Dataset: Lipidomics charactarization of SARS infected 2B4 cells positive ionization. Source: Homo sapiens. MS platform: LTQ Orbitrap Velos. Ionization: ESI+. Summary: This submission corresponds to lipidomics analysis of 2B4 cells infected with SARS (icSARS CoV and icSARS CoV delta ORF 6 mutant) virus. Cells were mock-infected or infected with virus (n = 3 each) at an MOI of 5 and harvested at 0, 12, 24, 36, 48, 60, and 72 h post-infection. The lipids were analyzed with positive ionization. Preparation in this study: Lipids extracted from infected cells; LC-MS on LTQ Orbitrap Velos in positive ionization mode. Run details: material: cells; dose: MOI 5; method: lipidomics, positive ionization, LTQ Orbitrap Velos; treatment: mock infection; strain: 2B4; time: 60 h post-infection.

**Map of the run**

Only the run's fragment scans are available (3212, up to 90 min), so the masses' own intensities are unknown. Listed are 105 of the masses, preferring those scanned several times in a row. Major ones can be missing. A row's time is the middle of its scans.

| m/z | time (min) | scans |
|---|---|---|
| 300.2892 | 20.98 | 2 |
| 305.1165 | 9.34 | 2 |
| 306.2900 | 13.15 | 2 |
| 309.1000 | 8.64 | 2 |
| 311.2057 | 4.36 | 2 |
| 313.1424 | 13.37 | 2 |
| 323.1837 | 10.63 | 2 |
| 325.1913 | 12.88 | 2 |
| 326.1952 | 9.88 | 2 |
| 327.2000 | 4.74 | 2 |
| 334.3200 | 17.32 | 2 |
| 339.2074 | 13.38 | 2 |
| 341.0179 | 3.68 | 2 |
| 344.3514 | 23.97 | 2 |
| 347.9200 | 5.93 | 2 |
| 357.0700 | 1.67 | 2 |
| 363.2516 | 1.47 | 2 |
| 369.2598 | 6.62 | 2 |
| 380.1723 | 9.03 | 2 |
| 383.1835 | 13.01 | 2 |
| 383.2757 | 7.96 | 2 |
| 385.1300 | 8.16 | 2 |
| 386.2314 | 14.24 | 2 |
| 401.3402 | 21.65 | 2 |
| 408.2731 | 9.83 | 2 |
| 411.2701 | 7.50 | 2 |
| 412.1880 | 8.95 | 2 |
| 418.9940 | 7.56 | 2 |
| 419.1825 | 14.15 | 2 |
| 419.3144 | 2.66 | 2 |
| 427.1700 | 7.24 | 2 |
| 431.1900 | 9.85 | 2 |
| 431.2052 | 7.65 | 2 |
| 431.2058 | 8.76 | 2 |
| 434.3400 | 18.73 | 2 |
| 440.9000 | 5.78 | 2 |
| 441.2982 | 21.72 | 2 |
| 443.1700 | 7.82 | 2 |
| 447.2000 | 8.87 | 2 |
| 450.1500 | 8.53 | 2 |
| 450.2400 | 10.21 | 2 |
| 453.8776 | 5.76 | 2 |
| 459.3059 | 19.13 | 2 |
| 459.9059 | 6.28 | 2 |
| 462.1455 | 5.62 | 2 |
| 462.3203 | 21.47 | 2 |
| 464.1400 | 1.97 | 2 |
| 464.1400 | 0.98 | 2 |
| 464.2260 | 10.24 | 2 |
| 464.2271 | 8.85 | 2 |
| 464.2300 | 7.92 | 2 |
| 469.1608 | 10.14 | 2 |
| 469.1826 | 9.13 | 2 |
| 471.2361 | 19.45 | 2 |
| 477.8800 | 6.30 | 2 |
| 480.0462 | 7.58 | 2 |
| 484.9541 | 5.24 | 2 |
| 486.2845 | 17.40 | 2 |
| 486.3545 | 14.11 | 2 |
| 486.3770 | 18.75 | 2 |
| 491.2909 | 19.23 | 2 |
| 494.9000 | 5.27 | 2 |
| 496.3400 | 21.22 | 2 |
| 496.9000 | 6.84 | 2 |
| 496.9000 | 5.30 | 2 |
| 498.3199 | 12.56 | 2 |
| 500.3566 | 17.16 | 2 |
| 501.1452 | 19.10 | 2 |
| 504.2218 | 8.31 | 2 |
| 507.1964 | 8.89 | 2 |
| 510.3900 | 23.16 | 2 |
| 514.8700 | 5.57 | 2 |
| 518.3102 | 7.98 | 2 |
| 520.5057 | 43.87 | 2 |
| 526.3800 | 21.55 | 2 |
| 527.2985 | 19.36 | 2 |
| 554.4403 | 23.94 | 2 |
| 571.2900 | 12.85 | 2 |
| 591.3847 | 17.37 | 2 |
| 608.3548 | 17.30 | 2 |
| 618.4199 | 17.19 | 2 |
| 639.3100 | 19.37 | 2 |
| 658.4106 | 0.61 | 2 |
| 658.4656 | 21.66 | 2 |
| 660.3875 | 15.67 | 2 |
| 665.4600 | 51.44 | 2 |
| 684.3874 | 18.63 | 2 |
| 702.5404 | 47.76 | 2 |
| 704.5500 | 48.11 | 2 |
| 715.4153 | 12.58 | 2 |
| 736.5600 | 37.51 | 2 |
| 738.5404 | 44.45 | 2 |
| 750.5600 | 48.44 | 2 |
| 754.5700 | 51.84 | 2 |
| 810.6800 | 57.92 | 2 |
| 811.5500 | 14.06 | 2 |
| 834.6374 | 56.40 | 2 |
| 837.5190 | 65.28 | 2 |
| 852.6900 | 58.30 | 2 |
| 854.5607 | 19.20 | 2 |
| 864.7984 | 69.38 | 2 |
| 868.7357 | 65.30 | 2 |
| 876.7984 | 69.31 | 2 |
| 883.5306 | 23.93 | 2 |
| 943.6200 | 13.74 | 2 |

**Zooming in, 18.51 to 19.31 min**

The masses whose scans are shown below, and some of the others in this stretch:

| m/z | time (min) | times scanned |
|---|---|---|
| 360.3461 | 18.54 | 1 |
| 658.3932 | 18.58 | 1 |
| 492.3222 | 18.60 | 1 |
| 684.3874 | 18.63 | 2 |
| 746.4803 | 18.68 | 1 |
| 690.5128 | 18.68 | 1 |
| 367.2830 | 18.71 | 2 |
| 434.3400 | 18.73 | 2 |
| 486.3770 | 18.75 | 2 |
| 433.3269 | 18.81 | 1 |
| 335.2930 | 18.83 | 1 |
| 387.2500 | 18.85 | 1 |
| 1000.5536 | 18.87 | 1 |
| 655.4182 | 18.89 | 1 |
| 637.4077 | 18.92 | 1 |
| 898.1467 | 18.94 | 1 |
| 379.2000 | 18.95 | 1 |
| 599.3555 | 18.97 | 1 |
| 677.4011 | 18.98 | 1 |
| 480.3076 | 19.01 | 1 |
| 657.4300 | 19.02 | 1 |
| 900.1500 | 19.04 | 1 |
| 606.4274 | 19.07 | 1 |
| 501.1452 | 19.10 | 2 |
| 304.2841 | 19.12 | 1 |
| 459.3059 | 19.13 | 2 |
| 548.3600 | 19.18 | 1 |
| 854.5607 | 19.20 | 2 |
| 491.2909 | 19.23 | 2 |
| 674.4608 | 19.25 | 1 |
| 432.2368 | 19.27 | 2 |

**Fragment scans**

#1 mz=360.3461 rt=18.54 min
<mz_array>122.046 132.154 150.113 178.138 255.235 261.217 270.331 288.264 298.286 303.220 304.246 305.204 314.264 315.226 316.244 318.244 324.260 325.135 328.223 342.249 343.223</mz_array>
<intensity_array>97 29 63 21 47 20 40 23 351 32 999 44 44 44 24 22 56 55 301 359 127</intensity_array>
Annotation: Ion formula probably C21H46NO3+. This scan alone may not settle the call. Much of the strong signal is not assigned to this ion.

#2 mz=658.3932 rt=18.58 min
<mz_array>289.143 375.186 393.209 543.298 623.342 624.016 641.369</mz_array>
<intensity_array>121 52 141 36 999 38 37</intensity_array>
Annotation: Ion formula probably C37H56NO9+. This scan alone may not settle the call.

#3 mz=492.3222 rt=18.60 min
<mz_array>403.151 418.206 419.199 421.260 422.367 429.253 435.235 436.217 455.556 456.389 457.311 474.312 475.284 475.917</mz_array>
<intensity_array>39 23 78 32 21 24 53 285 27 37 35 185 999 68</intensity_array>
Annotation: Ion formula probably C28H47NO4P+. This ion alone may not settle the call.

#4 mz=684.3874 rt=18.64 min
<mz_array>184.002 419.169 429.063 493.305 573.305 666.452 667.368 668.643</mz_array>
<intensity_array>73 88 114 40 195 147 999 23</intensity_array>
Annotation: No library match. Ranked ion formulas (unconfirmed): C42H54NO7+, score 0.10. Mass differences fit NH3 to 667.368.

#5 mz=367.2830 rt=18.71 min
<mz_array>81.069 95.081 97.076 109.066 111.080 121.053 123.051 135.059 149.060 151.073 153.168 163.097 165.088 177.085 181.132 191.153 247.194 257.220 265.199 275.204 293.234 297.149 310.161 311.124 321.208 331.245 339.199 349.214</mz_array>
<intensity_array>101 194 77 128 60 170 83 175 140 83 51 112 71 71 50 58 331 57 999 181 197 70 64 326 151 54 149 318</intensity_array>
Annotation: Ion formula probably C22H39O4+. This scan alone may not settle the call. Much of the strong signal is not assigned to this ion.

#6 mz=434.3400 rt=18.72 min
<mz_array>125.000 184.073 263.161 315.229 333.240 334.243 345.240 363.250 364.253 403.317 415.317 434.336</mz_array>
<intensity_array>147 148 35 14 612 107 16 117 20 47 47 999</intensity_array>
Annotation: Tentatively oleylphosphocholine, CCCCCCCCC=CCCCCCCCCOP(=O)([O-])OCC[N+](C)(C)C or a related isomer (C23H48NO4P, [M+H]+). This scan alone may not settle the call. (p = 0.57).
Assigned peaks: m/z 434.336 C23H49NO4P+ (precursor) | m/z 125.000 C2H6O4P+
Structure candidates for C23H48NO4P [M+H]+, most likely first: oleylphosphocholine, CCCCCCCCC=CCCCCCCCCOP(=O)([O-])OCC[N+](C)(C)C, p=14% | CCCCCCCCCCCCCCCCOP(=O)([O-])OCC[N+]1(C)CCCC1, p=4% | [(E)-octadec-2-enyl] 2-(trimethylazaniumyl)ethyl phosphate, CCCCCCCCCCCCCCCC=CCOP(=O)([O-])OCC[N+](C)(C)C, p=3% | C=CC[N+](C)(C)CCOP(=O)([O-])OCCCCCCCCCCCCCCCC, p=3% | something else, p=76%

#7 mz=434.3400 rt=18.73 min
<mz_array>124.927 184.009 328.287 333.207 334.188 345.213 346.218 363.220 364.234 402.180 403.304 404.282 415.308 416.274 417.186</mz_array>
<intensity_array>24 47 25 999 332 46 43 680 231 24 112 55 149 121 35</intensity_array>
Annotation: Ion formula probably C23H49NO4P+. This scan alone may not settle the call.

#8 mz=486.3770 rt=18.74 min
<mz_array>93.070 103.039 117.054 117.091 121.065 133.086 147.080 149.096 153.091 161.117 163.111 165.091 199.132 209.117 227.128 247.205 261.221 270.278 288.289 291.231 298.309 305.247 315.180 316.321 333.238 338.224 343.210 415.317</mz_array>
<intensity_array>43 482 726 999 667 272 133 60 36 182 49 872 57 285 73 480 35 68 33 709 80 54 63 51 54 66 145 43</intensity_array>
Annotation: [M+NH4]+ of C27H48O6, probably CCCCCCCCCc1ccc(OCCOCCOCCOCCOCCOCC)cc1. (p = 0.73).
Assigned peaks: m/z 415.317 C27H43O3+ | m/z 343.210 C18H31O6+ from *c1ccc(OCCOCCOCCOCCOCCOCC)cc1 | m/z 316.321 C19H42NO2+ (loss of C8H10O4) | m/z 315.180 C16H27O6+ (loss of C11H25N) | m/z 298.309 C19H40NO+ (loss of C8H12O5) | m/z 270.278 C17H36NO+ | m/z 247.205 C17H27O+ from *CCOc1ccc(CCCCCCCCC)cc1 | m/z 227.128 C12H19O4+ | m/z 209.117 C12H17O3+ | m/z 199.132 C11H19O3+ | m/z 165.091 C10H13O2+ | m/z 163.111 C11H15O+ | m/z 161.117 C8H17O3+ from *CCOCCOCCOCC | m/z 149.096 C10H13O+ | m/z 147.080 C10H11O+ | m/z 121.065 C8H9O+ | m/z 117.091 C6H13O2+ from *CCOCCOCC | m/z 117.054 C5H9O3+ | m/z 103.039 C4H7O3+ | m/z 93.070 C7H9+
Structure candidates for C27H48O6 [M+NH4]+, most likely first: CCCCCCCCCc1ccc(OCCOCCOCCOCCOCCOCC)cc1, p=73% | something else, p=27%

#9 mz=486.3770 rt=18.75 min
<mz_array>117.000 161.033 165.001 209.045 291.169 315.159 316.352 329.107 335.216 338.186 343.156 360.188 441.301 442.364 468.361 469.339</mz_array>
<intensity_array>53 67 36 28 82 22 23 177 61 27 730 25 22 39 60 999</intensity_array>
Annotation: Ion formula probably C27H52NO6+. This scan alone may not settle the call.

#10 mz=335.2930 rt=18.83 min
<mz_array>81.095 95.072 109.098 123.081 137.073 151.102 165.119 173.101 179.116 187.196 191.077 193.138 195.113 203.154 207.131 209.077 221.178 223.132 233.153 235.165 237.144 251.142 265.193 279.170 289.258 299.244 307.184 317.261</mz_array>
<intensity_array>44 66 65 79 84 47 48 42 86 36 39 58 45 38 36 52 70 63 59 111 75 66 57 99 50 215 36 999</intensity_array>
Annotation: Ion formula probably C22H39O2+. This scan alone may not settle the call. Much of the strong signal is not assigned to this ion.

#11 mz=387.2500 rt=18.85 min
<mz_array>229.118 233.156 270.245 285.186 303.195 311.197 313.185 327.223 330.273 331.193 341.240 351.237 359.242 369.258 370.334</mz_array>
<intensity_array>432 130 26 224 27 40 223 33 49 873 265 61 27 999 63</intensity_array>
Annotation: Ion formula probably C24H35O4+. This scan alone may not settle the call. Much of the strong signal is not assigned to this ion.

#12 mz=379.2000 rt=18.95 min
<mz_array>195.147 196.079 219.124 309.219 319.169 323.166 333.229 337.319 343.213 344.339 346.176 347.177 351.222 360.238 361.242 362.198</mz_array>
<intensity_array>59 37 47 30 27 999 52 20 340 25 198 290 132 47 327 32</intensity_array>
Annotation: Ion formula probably C20H33ClNaO3+. This ion alone may not settle the call. Much of the strong signal is not assigned to this ion.

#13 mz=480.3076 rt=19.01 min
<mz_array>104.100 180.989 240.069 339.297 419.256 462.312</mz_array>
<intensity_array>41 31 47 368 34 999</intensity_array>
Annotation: Ion formula probably C23H47NO7P+. This scan alone may not settle the call. Much of the strong signal is not assigned to this ion.

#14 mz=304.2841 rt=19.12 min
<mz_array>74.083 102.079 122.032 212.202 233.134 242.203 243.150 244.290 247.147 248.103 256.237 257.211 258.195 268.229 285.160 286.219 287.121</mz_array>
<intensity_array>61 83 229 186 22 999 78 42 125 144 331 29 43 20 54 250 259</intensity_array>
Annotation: Ion formula probably C17H38NO3+. This scan alone may not settle the call. Much of the strong signal is not assigned to this ion.

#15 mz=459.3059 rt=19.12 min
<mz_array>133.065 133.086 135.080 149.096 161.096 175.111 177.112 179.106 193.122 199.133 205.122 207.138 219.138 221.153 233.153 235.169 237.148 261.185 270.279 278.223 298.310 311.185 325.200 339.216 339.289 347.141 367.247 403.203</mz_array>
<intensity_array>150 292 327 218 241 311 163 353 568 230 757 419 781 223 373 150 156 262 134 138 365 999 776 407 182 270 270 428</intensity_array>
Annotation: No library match. Ranked ion formulas (unconfirmed): C28H43O5+, score 0.18.

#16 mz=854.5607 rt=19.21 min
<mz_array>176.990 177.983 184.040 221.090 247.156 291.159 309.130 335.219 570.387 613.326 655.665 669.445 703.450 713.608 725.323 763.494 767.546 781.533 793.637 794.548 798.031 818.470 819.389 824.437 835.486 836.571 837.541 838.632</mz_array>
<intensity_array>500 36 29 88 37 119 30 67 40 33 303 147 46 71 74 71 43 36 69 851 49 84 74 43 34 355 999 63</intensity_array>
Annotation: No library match. Formula: undetermined. Mass differences fit NH3 to 837.541, C2H4O2 to 794.548.

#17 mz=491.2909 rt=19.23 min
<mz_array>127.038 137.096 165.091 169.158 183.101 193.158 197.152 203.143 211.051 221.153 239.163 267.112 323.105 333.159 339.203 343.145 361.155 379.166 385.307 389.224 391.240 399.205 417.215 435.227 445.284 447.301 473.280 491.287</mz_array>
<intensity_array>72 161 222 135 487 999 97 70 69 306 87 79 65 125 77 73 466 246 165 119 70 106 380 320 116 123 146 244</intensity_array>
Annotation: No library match. Ranked ion formulas (unconfirmed): C27H43N2O4S+, score 0.66; C28H44O5P+, score 0.16. Top candidate: [M+H]+ of C27H42N2O4S. Under C27H43N2O4S+: assigned ions: 473.280 C27H41N2O3S+, 447.301 C26H43N2O2S+, 445.284 C26H41N2O2S+, 435.227 C23H35N2O4S+, 417.215 C23H33N2O3S+, 389.224 C22H33N2O2S+, 379.166 C19H27N2O4S+, 361.155 C19H25N2O3S+, 339.203 C21H27N2O2+, 333.159 C18H25N2O2S+, 323.105 C15H19N2O4S+, 267.112 C16H15N2O2+, 239.163 C14H23O3+, 221.153 C14H21O2+, 211.051 C12H7N2O2+, 203.143 C14H19O+, 197.152 C12H21O2+, 193.158 C13H21O+, 183.101 C10H15O3+, 169.158 C11H21O+, 165.091 C10H13O2+, 137.096 C9H13O+, 127.038 C6H7O3+. Mass differences fit H2O to 473.280, CO2 to 447.301, CH2O2 to 445.284, C4H8 to 435.227.

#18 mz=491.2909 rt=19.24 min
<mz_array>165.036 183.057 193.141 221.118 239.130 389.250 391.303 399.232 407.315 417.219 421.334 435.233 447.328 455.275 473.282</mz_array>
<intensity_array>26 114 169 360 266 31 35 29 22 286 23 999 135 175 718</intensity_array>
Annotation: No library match. Ranked ion formulas (unconfirmed): C27H43N2O4S+, score 0.37. Mass differences fit H2O to 473.282, 2 H2O to 455.275, C4H8 to 435.233.

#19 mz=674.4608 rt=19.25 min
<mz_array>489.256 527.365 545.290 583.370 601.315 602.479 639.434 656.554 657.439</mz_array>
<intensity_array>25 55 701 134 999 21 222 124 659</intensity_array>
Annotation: Ion formula probably C39H64NO8+. This scan alone may not settle the call. Much of the strong signal is not assigned to this ion.

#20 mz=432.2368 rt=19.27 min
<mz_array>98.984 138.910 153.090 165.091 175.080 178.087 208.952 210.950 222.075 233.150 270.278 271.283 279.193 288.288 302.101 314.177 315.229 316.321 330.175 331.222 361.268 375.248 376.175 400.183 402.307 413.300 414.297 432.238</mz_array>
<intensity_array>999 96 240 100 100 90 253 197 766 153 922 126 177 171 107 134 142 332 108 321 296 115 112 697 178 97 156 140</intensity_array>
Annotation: Ion formula probably C24H34NO6+. This scan alone may not settle the call.

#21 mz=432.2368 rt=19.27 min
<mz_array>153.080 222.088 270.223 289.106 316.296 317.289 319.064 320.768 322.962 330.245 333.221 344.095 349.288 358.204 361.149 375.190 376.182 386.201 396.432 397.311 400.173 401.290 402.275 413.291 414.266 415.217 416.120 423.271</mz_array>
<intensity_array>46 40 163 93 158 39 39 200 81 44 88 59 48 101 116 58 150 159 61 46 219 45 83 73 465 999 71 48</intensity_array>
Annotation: Ion formula probably C24H34NO6+. This scan alone may not settle the call. Much of the strong signal is not assigned to this ion.

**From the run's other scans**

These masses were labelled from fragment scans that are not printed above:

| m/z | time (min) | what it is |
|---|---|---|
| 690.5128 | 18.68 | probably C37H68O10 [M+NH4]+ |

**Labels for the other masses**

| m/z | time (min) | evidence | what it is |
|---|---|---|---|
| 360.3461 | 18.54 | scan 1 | tentatively C21H46NO3+ (the spectrum may be mixed) |
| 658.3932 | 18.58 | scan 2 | tentatively C37H56NO9+ |
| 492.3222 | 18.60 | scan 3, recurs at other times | tentatively C28H47NO4P+ (perhaps background, or a peak's tail) |
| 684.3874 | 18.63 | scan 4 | unknown |
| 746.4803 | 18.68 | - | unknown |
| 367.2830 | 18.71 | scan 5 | tentatively C22H39O4+ (the spectrum may be mixed) |
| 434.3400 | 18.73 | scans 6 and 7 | tentatively oleylphosphocholine or an isomer, C23H48NO4P [M+H]+ |
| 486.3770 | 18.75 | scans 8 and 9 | likely CCCCCCCCCc1ccc(OCCOCCOCCOCCOCCOCC)cc1, C27H48O6 [M+NH4]+, usually a lab contaminant |
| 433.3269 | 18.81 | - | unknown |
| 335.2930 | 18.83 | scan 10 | tentatively C22H39O2+ (the spectrum may be mixed) |
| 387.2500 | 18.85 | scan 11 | tentatively C24H35O4+ (the spectrum may be mixed) |
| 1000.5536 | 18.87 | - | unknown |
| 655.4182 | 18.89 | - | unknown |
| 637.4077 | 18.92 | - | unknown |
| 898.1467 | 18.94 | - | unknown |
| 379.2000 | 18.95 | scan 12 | tentatively C20H33ClNaO3+ (the spectrum may be mixed) |
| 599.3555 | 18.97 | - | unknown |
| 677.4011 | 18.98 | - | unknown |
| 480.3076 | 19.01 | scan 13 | tentatively C23H47NO7P+ (the spectrum may be mixed) |
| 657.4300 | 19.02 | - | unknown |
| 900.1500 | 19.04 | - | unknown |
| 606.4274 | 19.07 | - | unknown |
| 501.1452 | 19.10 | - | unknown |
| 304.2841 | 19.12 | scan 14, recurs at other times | tentatively C17H38NO3+ (the spectrum may be mixed) (perhaps background, or a peak's tail) |
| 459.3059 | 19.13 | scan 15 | unknown |
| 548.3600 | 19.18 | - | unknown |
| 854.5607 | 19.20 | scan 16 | unknown |
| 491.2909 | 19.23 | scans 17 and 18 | unknown |
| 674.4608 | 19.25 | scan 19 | tentatively C39H64NO8+ (the spectrum may be mixed) |
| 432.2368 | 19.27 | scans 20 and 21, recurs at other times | tentatively C24H34NO6+ (perhaps background, or a peak's tail) |